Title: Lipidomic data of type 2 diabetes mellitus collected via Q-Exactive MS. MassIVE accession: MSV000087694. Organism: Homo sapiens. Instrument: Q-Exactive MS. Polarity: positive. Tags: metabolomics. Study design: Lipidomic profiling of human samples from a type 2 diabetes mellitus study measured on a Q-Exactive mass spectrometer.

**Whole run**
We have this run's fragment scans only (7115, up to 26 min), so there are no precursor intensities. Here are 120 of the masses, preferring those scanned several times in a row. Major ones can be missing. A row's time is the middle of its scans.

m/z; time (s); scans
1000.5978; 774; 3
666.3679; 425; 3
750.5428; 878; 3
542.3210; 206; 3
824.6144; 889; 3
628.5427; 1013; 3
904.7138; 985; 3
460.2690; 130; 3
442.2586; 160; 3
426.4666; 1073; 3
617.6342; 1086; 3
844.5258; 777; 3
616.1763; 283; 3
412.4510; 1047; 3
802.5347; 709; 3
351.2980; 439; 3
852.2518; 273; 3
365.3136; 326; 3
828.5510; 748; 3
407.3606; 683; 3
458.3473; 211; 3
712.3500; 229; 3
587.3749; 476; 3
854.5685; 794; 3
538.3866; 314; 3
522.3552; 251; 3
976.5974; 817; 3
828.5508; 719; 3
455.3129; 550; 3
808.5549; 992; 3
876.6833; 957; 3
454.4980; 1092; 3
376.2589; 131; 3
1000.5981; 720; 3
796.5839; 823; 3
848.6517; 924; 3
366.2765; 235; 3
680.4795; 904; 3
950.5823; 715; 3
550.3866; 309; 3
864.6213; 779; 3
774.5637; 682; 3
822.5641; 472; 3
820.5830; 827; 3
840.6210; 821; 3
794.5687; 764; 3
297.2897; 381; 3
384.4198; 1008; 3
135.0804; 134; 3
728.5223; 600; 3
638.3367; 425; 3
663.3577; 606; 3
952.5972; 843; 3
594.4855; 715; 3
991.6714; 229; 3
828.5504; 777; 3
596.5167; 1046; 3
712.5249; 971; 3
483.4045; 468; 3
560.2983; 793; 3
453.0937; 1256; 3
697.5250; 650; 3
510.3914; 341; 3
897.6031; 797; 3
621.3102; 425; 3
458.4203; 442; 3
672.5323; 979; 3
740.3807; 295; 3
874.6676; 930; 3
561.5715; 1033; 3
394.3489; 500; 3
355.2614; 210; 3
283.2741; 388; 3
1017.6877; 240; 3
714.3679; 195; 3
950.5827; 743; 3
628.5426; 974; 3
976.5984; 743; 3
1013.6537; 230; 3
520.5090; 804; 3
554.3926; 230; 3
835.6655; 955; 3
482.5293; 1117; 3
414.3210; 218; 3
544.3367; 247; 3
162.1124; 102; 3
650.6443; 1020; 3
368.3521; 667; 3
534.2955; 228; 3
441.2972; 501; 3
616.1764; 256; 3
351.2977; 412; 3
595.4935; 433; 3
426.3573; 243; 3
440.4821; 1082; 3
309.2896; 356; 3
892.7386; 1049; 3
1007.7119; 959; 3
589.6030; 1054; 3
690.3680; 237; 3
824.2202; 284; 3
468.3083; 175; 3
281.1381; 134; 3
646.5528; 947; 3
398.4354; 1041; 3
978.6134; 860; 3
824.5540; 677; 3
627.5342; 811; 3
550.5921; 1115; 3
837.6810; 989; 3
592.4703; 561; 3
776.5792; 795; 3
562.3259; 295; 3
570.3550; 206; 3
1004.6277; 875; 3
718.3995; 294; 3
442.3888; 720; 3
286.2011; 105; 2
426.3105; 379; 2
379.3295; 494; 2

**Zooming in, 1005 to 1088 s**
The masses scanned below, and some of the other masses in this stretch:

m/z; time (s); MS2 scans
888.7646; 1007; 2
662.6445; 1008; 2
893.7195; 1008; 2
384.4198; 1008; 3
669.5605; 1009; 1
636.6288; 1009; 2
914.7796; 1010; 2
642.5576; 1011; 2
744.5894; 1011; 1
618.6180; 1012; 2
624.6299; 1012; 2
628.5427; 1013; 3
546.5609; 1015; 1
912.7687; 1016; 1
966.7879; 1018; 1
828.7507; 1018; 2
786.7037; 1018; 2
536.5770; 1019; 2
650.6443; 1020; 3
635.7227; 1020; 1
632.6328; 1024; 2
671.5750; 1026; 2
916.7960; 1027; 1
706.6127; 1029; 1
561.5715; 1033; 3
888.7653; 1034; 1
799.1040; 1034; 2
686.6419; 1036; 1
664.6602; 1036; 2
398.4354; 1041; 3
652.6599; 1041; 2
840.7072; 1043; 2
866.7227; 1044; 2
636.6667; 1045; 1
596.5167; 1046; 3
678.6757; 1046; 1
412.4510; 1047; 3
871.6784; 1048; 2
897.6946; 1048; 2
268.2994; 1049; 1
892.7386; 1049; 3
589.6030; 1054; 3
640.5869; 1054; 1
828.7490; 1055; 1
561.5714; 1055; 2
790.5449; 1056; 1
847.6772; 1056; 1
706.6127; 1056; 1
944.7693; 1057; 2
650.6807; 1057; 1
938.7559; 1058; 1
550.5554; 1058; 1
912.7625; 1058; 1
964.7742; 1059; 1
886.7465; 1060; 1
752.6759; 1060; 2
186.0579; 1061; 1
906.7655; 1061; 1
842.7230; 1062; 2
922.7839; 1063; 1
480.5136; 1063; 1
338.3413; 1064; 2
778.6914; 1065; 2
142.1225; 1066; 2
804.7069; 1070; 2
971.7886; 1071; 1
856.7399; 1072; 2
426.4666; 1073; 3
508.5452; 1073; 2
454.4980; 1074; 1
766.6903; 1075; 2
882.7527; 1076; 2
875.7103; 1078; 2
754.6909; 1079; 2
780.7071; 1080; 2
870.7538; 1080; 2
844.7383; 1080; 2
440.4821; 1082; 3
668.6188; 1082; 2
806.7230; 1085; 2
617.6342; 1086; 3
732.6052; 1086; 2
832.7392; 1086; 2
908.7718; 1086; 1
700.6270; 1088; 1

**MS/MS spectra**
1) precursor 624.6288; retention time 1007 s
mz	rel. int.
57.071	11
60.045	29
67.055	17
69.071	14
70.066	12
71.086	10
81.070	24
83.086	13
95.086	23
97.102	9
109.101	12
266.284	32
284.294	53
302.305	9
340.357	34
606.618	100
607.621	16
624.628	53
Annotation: [M+H]+ of Cer 40:0;O2, C40H81NO3. (p = 0.95).
Peak formulas, by exact mass:
- 57.071 = C4H9+
- 60.045 = C2H6NO+
- 67.055 = C5H7+
- 69.071 = C5H9+
- 70.066 = C4H8N+
- 71.086 = C5H11+
- 81.070 = C6H9+
- 83.086 = C6H11+
- 95.086 = C7H11+
- 97.102 = C7H13+
- 109.101 = C8H13+
- 302.305 = C18H40NO2+
- 606.618 = C40H80NO2+ loss of H2O
- 624.628 = precursor

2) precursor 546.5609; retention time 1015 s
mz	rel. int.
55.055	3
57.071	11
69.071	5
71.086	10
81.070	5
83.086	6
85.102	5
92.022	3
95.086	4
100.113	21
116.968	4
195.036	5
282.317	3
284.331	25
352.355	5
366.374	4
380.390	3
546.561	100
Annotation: Likely formula C37H71NO ([M+H]+, ion C37H72NO+). (p = 0.91).
Peak formulas, by exact mass:
- 55.055 = C4H7+
- 57.071 = C4H9+
- 69.071 = C5H9+
- 71.086 = C5H11+
- 81.070 = C6H9+
- 83.086 = C6H11+
- 85.102 = C6H13+
- 95.086 = C7H11+
- 100.113 = C6H14N+
- 282.317 = C19H40N+
- 284.331 = C19H42N+
- 366.374 = C24H48NO+
- 380.390 = C25H50NO+
- 546.561 = precursor

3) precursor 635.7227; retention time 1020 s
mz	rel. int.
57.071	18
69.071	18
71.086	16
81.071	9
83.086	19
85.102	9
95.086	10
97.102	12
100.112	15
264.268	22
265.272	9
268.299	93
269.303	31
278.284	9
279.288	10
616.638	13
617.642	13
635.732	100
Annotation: Fragments with one fitting formula: 100.112 C6H14N+, 97.102 C7H13+, 95.086 C7H11+, 85.102 C6H13+, 83.086 C6H11+, 69.071 C5H9+.

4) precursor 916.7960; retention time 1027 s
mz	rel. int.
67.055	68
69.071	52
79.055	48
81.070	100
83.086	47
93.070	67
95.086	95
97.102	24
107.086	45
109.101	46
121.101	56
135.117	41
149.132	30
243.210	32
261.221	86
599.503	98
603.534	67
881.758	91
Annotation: Composition C57H106NO7+; not identified further. (p = 0.91).
Peak formulas, by exact mass:
- 67.055 = C5H7+
- 69.071 = C5H9+
- 79.055 = C6H7+
- 81.070 = C6H9+
- 83.086 = C6H11+
- 93.070 = C7H9+
- 95.086 = C7H11+
- 97.102 = C7H13+
- 107.086 = C8H11+
- 109.101 = C8H13+
- 121.101 = C9H13+
- 135.117 = C10H15+
- 149.132 = C11H17+
- 243.210 = C18H27+

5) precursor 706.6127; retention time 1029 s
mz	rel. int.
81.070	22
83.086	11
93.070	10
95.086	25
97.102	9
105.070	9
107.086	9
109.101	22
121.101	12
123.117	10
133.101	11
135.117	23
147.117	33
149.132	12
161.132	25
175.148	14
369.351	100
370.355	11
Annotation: [M+NH4]+ of CE 20:4;O, C47H76O3. (p = 0.93).
Peak formulas, by exact mass:
- 81.070 = C6H9+
- 83.086 = C6H11+
- 93.070 = C7H9+
- 95.086 = C7H11+
- 97.102 = C7H13+
- 105.070 = C8H9+
- 107.086 = C8H11+
- 109.101 = C8H13+
- 121.101 = C9H13+
- 123.117 = C9H15+
- 133.101 = C10H13+
- 135.117 = C10H15+
- 147.117 = C11H15+
- 149.132 = C11H17+
- 161.132 = C12H17+
- 175.148 = C13H19+
- 369.351 = C27H45+

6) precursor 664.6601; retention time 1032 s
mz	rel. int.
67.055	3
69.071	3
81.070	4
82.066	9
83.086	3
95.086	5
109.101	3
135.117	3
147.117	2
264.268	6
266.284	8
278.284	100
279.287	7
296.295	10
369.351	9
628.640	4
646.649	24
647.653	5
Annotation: Likely formula C43H85NO3 ([M+H]+, ion C43H86NO3+). (p = 1.00).
Peak formulas, by exact mass:
- 81.070 = C6H9+
- 82.066 = C5H8N+
- 95.086 = C7H11+
- 266.284 = C18H36N+
- 278.284 = C19H36N+
- 296.295 = C19H38NO+
- 646.649 = C43H84NO2+ loss of H2O

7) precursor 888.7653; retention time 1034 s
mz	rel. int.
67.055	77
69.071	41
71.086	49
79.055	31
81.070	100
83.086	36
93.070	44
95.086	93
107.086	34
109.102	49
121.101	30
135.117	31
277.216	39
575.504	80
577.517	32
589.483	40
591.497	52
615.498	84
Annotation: Composition C55H102NO7+; not identified further. (p = 0.92).
Peak formulas, by exact mass:
- 67.055 = C5H7+
- 69.071 = C5H9+
- 71.086 = C5H11+
- 79.055 = C6H7+
- 81.070 = C6H9+
- 83.086 = C6H11+
- 93.070 = C7H9+
- 95.086 = C7H11+
- 107.086 = C8H11+
- 109.102 = C8H13+
- 121.101 = C9H13+
- 135.117 = C10H15+
- 277.216 = C18H29O2+
- 575.504 = C37H67O4+
- 589.483 = C37H65O5+
- 615.498 = C39H67O5+

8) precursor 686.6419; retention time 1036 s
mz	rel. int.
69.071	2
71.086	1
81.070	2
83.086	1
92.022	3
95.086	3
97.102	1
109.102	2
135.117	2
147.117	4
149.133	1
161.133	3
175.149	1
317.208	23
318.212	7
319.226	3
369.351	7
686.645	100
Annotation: Appears at about the same time as scan 6, and together they fit one molecule, C43H85NO3, as [M+H]+ there and [M+Na]+ here. Likely the lipid Cer 43:1;O2 (C43H85NO3, [M+Na]+). Another ion of the same compound would help confirm this. (p = 0.89).
Peak formulas, by exact mass:
- 69.071 = C5H9+
- 71.086 = C5H11+
- 81.070 = C6H9+
- 83.086 = C6H11+
- 95.086 = C7H11+
- 97.102 = C7H13+
- 109.102 = C8H13+
- 135.117 = C10H15+
- 147.117 = C11H15+
- 149.133 = C11H17+
- 161.133 = C12H17+
- 175.149 = C13H19+
- 319.226 = C18H32NaO3+
- 686.645 = precursor

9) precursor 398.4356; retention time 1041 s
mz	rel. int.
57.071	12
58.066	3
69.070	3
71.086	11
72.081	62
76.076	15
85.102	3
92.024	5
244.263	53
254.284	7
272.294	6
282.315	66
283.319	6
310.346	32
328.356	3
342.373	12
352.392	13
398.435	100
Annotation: Composition C26H56NO+; not identified further. (p = 0.96).
Peak formulas, by exact mass:
- 57.071 = C4H9+
- 58.066 = C3H8N+
- 71.086 = C5H11+
- 72.081 = C4H10N+
- 76.076 = C3H10NO+
- 85.102 = C6H13+
- 244.263 = C15H34NO+
- 254.284 = C17H36N+
- 282.315 = C19H40N+
- 342.373 = C22H48NO+ loss of C4H8
- 398.435 = precursor

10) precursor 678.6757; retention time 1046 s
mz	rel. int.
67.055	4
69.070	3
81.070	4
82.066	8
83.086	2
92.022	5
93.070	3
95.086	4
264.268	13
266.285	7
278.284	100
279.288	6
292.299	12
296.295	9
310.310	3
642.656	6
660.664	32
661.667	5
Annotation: Likely formula C44H87NO3 ([M+H]+, ion C44H88NO3+). (p = 0.97).
Peak formulas, by exact mass:
- 82.066 = C5H8N+
- 95.086 = C7H11+
- 266.285 = C18H36N+
- 278.284 = C19H36N+
- 296.295 = C19H38NO+
- 642.656 = C44H84NO+ loss of 2 H2O

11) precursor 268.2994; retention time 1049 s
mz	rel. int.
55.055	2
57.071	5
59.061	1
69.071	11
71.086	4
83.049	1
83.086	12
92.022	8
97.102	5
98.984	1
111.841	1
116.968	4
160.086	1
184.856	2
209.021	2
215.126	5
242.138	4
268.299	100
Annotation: Composition C18H38N+; not identified further. (p = 0.96). Class: Harmala alkaloids. A better scan would help confirm this.
Peak formulas, by exact mass:
- 55.055 = C4H7+
- 57.071 = C4H9+
- 69.071 = C5H9+
- 71.086 = C5H11+
- 83.086 = C6H11+
- 97.102 = C7H13+
- 268.299 = precursor

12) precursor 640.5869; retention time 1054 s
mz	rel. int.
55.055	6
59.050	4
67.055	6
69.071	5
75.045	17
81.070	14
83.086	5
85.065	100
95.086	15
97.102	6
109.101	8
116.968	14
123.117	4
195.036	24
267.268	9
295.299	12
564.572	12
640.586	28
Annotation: Best ion formula, uncertain: C39H78NO5+. (p = 0.59).
Peak formulas, by exact mass:
- 55.055 = C4H7+
- 67.055 = C5H7+
- 69.071 = C5H9+
- 75.045 = C3H7O2+
- 81.070 = C6H9+
- 83.086 = C6H11+
- 85.065 = C5H9O+
- 95.086 = C7H11+
- 97.102 = C7H13+
- 109.101 = C8H13+
- 123.117 = C9H15+
- 564.572 = C37H74NO2+ loss of C2H4O3
- 640.586 = precursor

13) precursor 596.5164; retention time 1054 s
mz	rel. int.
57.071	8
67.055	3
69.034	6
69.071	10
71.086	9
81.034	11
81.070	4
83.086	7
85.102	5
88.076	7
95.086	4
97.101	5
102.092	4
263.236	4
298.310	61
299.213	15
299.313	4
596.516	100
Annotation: Fragments with one fitting formula: 102.092 C5H12NO+, 97.101 C7H13+, 95.086 C7H11+, 88.076 C4H10NO+, 85.102 C6H13+, 83.086 C6H11+, 81.070 C6H9+, 81.034 C5H5O+, 71.086 C5H11+, 69.071 C5H9+, 69.034 C4H5O+, 67.055 C5H7+.

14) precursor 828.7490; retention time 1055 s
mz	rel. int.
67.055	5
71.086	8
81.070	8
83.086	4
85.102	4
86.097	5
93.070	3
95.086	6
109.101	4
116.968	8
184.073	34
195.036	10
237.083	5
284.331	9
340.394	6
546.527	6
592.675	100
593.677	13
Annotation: Fragments with one fitting formula: 95.086 C7H11+, 86.097 C5H12N+, 81.070 C6H9+, 71.086 C5H11+, 67.055 C5H7+.

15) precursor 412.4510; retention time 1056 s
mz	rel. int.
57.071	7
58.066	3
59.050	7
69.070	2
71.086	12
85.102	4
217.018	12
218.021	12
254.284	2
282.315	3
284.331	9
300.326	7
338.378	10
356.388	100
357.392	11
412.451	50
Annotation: Composition C27H58NO+; not identified further.

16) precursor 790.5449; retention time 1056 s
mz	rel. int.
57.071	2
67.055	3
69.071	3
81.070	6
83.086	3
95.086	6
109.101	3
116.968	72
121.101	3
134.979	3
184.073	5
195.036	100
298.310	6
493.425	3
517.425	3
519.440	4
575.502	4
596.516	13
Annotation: Fragments with one fitting formula: 95.086 C7H11+, 81.070 C6H9+.

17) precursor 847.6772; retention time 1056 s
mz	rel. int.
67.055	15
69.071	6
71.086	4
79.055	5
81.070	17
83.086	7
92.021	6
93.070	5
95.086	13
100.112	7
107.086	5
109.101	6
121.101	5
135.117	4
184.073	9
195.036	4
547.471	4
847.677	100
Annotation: Fragments with one fitting formula: 135.117 C10H15+, 121.101 C9H13+, 109.101 C8H13+, 107.086 C8H11+, 100.112 C6H14N+, 95.086 C7H11+, 93.070 C7H9+, 83.086 C6H11+, 81.070 C6H9+, 79.055 C6H7+, 71.086 C5H11+, 69.071 C5H9+, 67.055 C5H7+.

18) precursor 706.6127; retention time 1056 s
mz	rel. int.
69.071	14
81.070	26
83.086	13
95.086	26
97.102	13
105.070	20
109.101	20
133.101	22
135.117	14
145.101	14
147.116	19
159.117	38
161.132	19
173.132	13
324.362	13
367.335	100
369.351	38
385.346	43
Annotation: Composition C47H80NO3+; not identified further. (p = 0.96).
Peak formulas, by exact mass:
- 69.071 = C5H9+
- 81.070 = C6H9+
- 83.086 = C6H11+
- 95.086 = C7H11+
- 97.102 = C7H13+
- 105.070 = C8H9+
- 109.101 = C8H13+
- 133.101 = C10H13+
- 135.117 = C10H15+
- 145.101 = C11H13+
- 147.116 = C11H15+
- 159.117 = C12H15+
- 161.132 = C12H17+
- 173.132 = C13H17+
- 324.362 = C22H46N+

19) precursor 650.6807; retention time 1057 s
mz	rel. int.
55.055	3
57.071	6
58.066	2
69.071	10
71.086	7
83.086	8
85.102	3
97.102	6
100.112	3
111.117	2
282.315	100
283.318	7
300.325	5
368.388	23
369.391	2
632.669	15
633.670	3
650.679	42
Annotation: Best ion formula, uncertain: C43H88NO2+.

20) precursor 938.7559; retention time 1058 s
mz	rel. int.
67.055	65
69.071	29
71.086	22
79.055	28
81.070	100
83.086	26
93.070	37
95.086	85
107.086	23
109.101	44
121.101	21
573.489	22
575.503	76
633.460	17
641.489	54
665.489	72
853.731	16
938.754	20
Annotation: Fragments with one fitting formula: 121.101 C9H13+, 109.101 C8H13+, 107.086 C8H11+, 95.086 C7H11+, 93.070 C7H9+, 83.086 C6H11+, 81.070 C6H9+, 79.055 C6H7+, 71.086 C5H11+, 69.071 C5H9+, 67.055 C5H7+.

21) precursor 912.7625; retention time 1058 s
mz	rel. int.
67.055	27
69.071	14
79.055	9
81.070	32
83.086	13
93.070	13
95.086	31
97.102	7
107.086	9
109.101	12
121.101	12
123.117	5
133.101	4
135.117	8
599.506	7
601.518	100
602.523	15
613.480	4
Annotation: Composition C57H102NO7+; not identified further. (p = 0.97).
Peak formulas, by exact mass:
- 67.055 = C5H7+
- 69.071 = C5H9+
- 79.055 = C6H7+
- 81.070 = C6H9+
- 83.086 = C6H11+
- 93.070 = C7H9+
- 95.086 = C7H11+
- 97.102 = C7H13+
- 107.086 = C8H11+
- 109.101 = C8H13+
- 121.101 = C9H13+
- 123.117 = C9H15+
- 135.117 = C10H15+
- 599.506 = C39H67O4+

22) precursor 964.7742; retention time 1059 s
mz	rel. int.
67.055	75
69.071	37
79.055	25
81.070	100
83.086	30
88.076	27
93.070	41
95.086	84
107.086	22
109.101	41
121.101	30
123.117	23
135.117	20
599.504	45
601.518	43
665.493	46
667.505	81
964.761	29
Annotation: Fragments with one fitting formula: 121.101 C9H13+, 109.101 C8H13+, 107.086 C8H11+, 95.086 C7H11+, 93.070 C7H9+, 88.076 C4H10NO+, 83.086 C6H11+, 81.070 C6H9+, 79.055 C6H7+, 67.055 C5H7+.

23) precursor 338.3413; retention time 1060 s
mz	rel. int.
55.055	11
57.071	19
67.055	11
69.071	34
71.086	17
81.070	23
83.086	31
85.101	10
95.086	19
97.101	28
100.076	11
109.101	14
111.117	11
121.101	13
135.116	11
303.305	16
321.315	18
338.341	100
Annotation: Tentatively the lipid FA 22:1 amide (C22H43NO, [M+H]+). (p = 0.58).
Peak formulas, by exact mass:
- 55.055 = C4H7+
- 57.071 = C4H9+
- 67.055 = C5H7+
- 69.071 = C5H9+
- 71.086 = C5H11+
- 81.070 = C6H9+
- 83.086 = C6H11+
- 85.101 = C6H13+
- 95.086 = C7H11+
- 97.101 = C7H13+
- 100.076 = C5H10NO+
- 109.101 = C8H13+
- 111.117 = C8H15+
- 121.101 = C9H13+
- 303.305 = C22H39+ loss of H2O + NH3
- 338.341 = precursor

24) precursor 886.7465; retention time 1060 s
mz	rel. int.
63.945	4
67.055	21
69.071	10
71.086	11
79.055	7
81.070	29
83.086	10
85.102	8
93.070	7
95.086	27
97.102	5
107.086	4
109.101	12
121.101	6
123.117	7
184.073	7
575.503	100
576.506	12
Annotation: Composition C55H100NO7+; not identified further. (p = 0.97).
Peak formulas, by exact mass:
- 67.055 = C5H7+
- 69.071 = C5H9+
- 71.086 = C5H11+
- 79.055 = C6H7+
- 81.070 = C6H9+
- 83.086 = C6H11+
- 85.102 = C6H13+
- 93.070 = C7H9+
- 95.086 = C7H11+
- 97.102 = C7H13+
- 107.086 = C8H11+
- 109.101 = C8H13+
- 121.101 = C9H13+
- 123.117 = C9H15+

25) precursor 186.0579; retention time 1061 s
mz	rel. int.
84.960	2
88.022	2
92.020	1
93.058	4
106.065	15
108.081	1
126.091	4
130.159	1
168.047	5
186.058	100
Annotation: Best ion formula, uncertain: C8H12NO2S+. (p = 0.62).
Peak formulas, by exact mass:
- 88.022 = C3H6NS+ loss of C5H6O2
- 93.058 = C6H7N+•
- 106.065 = C7H8N+ loss of CH4O2S
- 108.081 = C7H10N+ loss of CH2O2S
- 126.091 = C7H12NO+ loss of COS
- 186.058 = precursor

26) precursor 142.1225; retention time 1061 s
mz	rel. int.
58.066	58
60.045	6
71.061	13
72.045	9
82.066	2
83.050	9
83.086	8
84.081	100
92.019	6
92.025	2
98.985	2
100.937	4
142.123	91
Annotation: Likely formula C8H15NO ([M+H]+, ion C8H16NO+). (p = 0.71).
Peak formulas, by exact mass:
- 58.066 = C3H8N+ loss of C5H8O
- 60.045 = C2H6NO+ loss of C6H10
- 72.045 = C3H6NO+ loss of C5H10
- 83.050 = C5H7O+ loss of C3H9N
- 83.086 = C6H11+ loss of C2H5NO
- 84.081 = C5H10N+ loss of C3H6O
- 142.123 = precursor

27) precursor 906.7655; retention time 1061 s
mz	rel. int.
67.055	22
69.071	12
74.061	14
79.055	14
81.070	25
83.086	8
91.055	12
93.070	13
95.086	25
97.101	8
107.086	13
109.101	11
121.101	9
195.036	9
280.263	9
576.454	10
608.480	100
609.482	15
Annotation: Fragments with one fitting formula: 121.101 C9H13+, 109.101 C8H13+, 107.086 C8H11+, 97.101 C7H13+, 95.086 C7H11+, 93.070 C7H9+, 91.055 C7H7+, 83.086 C6H11+, 81.070 C6H9+, 79.055 C6H7+, 74.061 C3H8NO+, 69.071 C5H9+, 67.055 C5H7+.

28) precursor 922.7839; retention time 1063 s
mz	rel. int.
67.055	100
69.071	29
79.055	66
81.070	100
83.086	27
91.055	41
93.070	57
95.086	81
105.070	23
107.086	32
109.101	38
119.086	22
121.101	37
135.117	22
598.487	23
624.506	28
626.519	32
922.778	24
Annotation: Likely formula C59H100O6 ([M+NH4]+, ion C59H104NO6+). (p = 0.73).
Peak formulas, by exact mass:
- 67.055 = C5H7+
- 69.071 = C5H9+
- 79.055 = C6H7+
- 81.070 = C6H9+
- 83.086 = C6H11+
- 91.055 = C7H7+
- 93.070 = C7H9+
- 95.086 = C7H11+
- 105.070 = C8H9+
- 107.086 = C8H11+
- 109.101 = C8H13+
- 119.086 = C9H11+
- 121.101 = C9H13+
- 135.117 = C10H15+
- 922.778 = precursor

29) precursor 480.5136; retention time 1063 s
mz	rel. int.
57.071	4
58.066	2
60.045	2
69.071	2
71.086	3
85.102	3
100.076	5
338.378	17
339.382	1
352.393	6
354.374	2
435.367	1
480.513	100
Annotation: Composition C32H66NO+; not identified further.

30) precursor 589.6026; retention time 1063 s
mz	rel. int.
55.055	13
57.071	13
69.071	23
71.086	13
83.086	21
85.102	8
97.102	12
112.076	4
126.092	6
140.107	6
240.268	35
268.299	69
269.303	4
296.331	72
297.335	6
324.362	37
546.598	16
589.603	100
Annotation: Precursor loses HNCO to 546.598. Fragments with one fitting formula: 140.107 C8H14NO+, 126.092 C7H12NO+, 112.076 C6H10NO+, 97.102 C7H13+, 85.102 C6H13+, 83.086 C6H11+, 71.086 C5H11+, 69.071 C5H9+.

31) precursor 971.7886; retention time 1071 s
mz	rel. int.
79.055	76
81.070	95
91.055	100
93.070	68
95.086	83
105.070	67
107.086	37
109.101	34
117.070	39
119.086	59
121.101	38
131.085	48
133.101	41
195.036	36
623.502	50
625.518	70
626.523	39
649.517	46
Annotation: Best ion formula, uncertain: C63H104NO6+.

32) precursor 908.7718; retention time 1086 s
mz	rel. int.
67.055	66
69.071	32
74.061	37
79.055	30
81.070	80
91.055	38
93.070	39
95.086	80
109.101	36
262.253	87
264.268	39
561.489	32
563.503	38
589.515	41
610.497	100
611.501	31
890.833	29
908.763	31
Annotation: Composition C58H102NO6+; not identified further. (p = 1.00).
Peak formulas, by exact mass:
- 67.055 = C5H7+
- 69.071 = C5H9+
- 79.055 = C6H7+
- 81.070 = C6H9+
- 91.055 = C7H7+
- 93.070 = C7H9+
- 95.086 = C7H11+
- 109.101 = C8H13+
- 262.253 = C18H32N+
- 561.489 = C36H65O4+
- 563.503 = C36H67O4+
- 610.497 = C40H66O4+•
- 908.763 = precursor

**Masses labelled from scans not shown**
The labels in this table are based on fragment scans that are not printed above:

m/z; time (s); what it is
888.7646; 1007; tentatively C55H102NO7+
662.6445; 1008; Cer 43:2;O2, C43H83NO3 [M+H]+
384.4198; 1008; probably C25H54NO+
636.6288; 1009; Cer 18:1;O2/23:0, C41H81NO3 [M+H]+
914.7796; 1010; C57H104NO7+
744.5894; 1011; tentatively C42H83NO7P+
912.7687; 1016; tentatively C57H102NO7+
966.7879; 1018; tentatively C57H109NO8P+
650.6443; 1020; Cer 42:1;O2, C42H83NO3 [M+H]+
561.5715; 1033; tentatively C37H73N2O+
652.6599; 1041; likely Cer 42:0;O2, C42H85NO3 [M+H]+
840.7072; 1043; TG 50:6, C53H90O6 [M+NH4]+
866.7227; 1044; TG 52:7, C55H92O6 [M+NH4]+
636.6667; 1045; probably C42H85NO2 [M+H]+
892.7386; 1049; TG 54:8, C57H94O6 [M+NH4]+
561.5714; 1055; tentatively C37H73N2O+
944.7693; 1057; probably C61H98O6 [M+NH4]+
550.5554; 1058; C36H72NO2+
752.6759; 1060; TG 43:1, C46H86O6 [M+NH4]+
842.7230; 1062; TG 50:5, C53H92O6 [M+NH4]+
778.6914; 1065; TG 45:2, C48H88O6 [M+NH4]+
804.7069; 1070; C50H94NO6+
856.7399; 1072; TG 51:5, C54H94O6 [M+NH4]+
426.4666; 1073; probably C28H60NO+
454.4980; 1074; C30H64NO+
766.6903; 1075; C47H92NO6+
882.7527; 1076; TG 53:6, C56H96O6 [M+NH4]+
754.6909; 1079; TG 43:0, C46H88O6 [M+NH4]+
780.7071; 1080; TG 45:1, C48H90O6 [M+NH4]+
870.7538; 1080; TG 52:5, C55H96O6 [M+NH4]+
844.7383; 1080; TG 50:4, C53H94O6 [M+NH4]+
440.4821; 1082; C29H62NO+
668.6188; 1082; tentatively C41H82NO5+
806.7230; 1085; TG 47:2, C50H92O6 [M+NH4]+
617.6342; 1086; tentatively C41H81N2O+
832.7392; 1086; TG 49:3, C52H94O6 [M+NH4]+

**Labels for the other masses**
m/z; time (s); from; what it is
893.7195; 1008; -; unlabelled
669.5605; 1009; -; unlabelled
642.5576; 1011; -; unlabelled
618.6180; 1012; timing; probably [M+H-H2O]+ of the molecule that gives 636.6288 (Cer 18:1;O2/23:0)
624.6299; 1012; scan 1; Cer 40:0;O2, C40H81NO3 [M+H]+
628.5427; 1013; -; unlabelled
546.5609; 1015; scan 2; probably C37H71NO [M+H]+
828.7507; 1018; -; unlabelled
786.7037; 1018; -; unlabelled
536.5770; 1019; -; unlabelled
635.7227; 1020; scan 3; unlabelled
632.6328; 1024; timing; probably [M+H-H2O]+ of the molecule that gives 650.6443 (Cer 42:1;O2)
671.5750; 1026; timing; probably [M+H-H2O]+ of the molecule that gives 706.6127 (CE 20:4;O)
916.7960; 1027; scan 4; C57H106NO7+
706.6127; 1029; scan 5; CE 20:4;O, C47H76O3 [M+NH4]+
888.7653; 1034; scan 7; C55H102NO7+
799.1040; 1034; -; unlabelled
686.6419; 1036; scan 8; likely Cer 43:1;O2, C43H85NO3 [M+Na]+
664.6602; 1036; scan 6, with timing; probably [M+H]+ of the molecule that gives 686.6419 (likely Cer 43:1;O2)
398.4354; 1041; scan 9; C26H56NO+
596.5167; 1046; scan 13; unlabelled
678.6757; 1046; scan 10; probably C44H87NO3 [M+H]+
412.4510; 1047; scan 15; probably C27H58NO+
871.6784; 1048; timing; probably [M+Na]+ of the molecule that gives 866.7227 (TG 52:7)
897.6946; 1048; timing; probably [M+Na]+ of the molecule that gives 892.7386 (TG 54:8)
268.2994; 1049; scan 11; probably C18H38N+
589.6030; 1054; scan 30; unlabelled
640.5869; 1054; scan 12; tentatively C39H78NO5+
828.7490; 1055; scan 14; unlabelled
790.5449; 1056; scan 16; unlabelled
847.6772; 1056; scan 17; unlabelled
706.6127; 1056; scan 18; C47H80NO3+
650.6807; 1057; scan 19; tentatively C43H88NO2+
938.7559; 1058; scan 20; unlabelled
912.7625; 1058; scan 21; C57H102NO7+
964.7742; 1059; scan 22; unlabelled
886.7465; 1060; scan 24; C55H100NO7+
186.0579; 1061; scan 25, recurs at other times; tentatively C8H12NO2S+ (perhaps background, or a peak's tail)
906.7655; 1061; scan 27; unlabelled
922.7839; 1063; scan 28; probably C59H100O6 [M+NH4]+
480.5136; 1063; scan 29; probably C32H66NO+
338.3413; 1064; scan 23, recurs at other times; tentatively FA 22:1 amide, C22H43NO [M+H]+, usually a lab contaminant (perhaps background, or a peak's tail)
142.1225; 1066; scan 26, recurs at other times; probably C8H15NO [M+H]+ (perhaps background, or a peak's tail)
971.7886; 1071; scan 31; perhaps an isotope peak of C63H104NO6+
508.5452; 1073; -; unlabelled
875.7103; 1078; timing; probably [M+Na]+ of the molecule that gives 870.7538 (TG 52:5)
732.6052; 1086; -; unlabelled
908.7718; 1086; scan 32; C58H102NO6+
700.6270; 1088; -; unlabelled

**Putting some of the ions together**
- At 1009 s, 2 masses probably come from one molecule, Cer 18:1;O2/23:0 (C41H81NO3): 636.6288 [M+H]+ and 618.6180 [M+H-H2O]+.
- At 1020 s, 2 masses probably come from one molecule, Cer 42:1;O2 (C42H83NO3): 650.6443 [M+H]+ and 632.6328 [M+H-H2O]+.
- At 1029 s, 2 masses probably come from one molecule, CE 20:4;O (C47H76O3): 706.6127 [M+NH4]+ and 671.5750 [M+H-H2O]+.
- At 1036 s, 2 masses probably come from one molecule, likely Cer 43:1;O2 (C43H85NO3): 686.6419 [M+Na]+ and 664.6602 [M+H]+.
- At 1044 s, 2 masses probably come from one molecule, TG 52:7 (C55H92O6): 866.7227 [M+NH4]+ and 871.6784 [M+Na]+.
- At 1049 s, 2 masses probably come from one molecule, TG 54:8 (C57H94O6): 892.7386 [M+NH4]+ and 897.6946 [M+Na]+.
- At 1080 s, 2 masses probably come from one molecule, TG 52:5 (C55H96O6): 870.7538 [M+NH4]+ and 875.7103 [M+Na]+.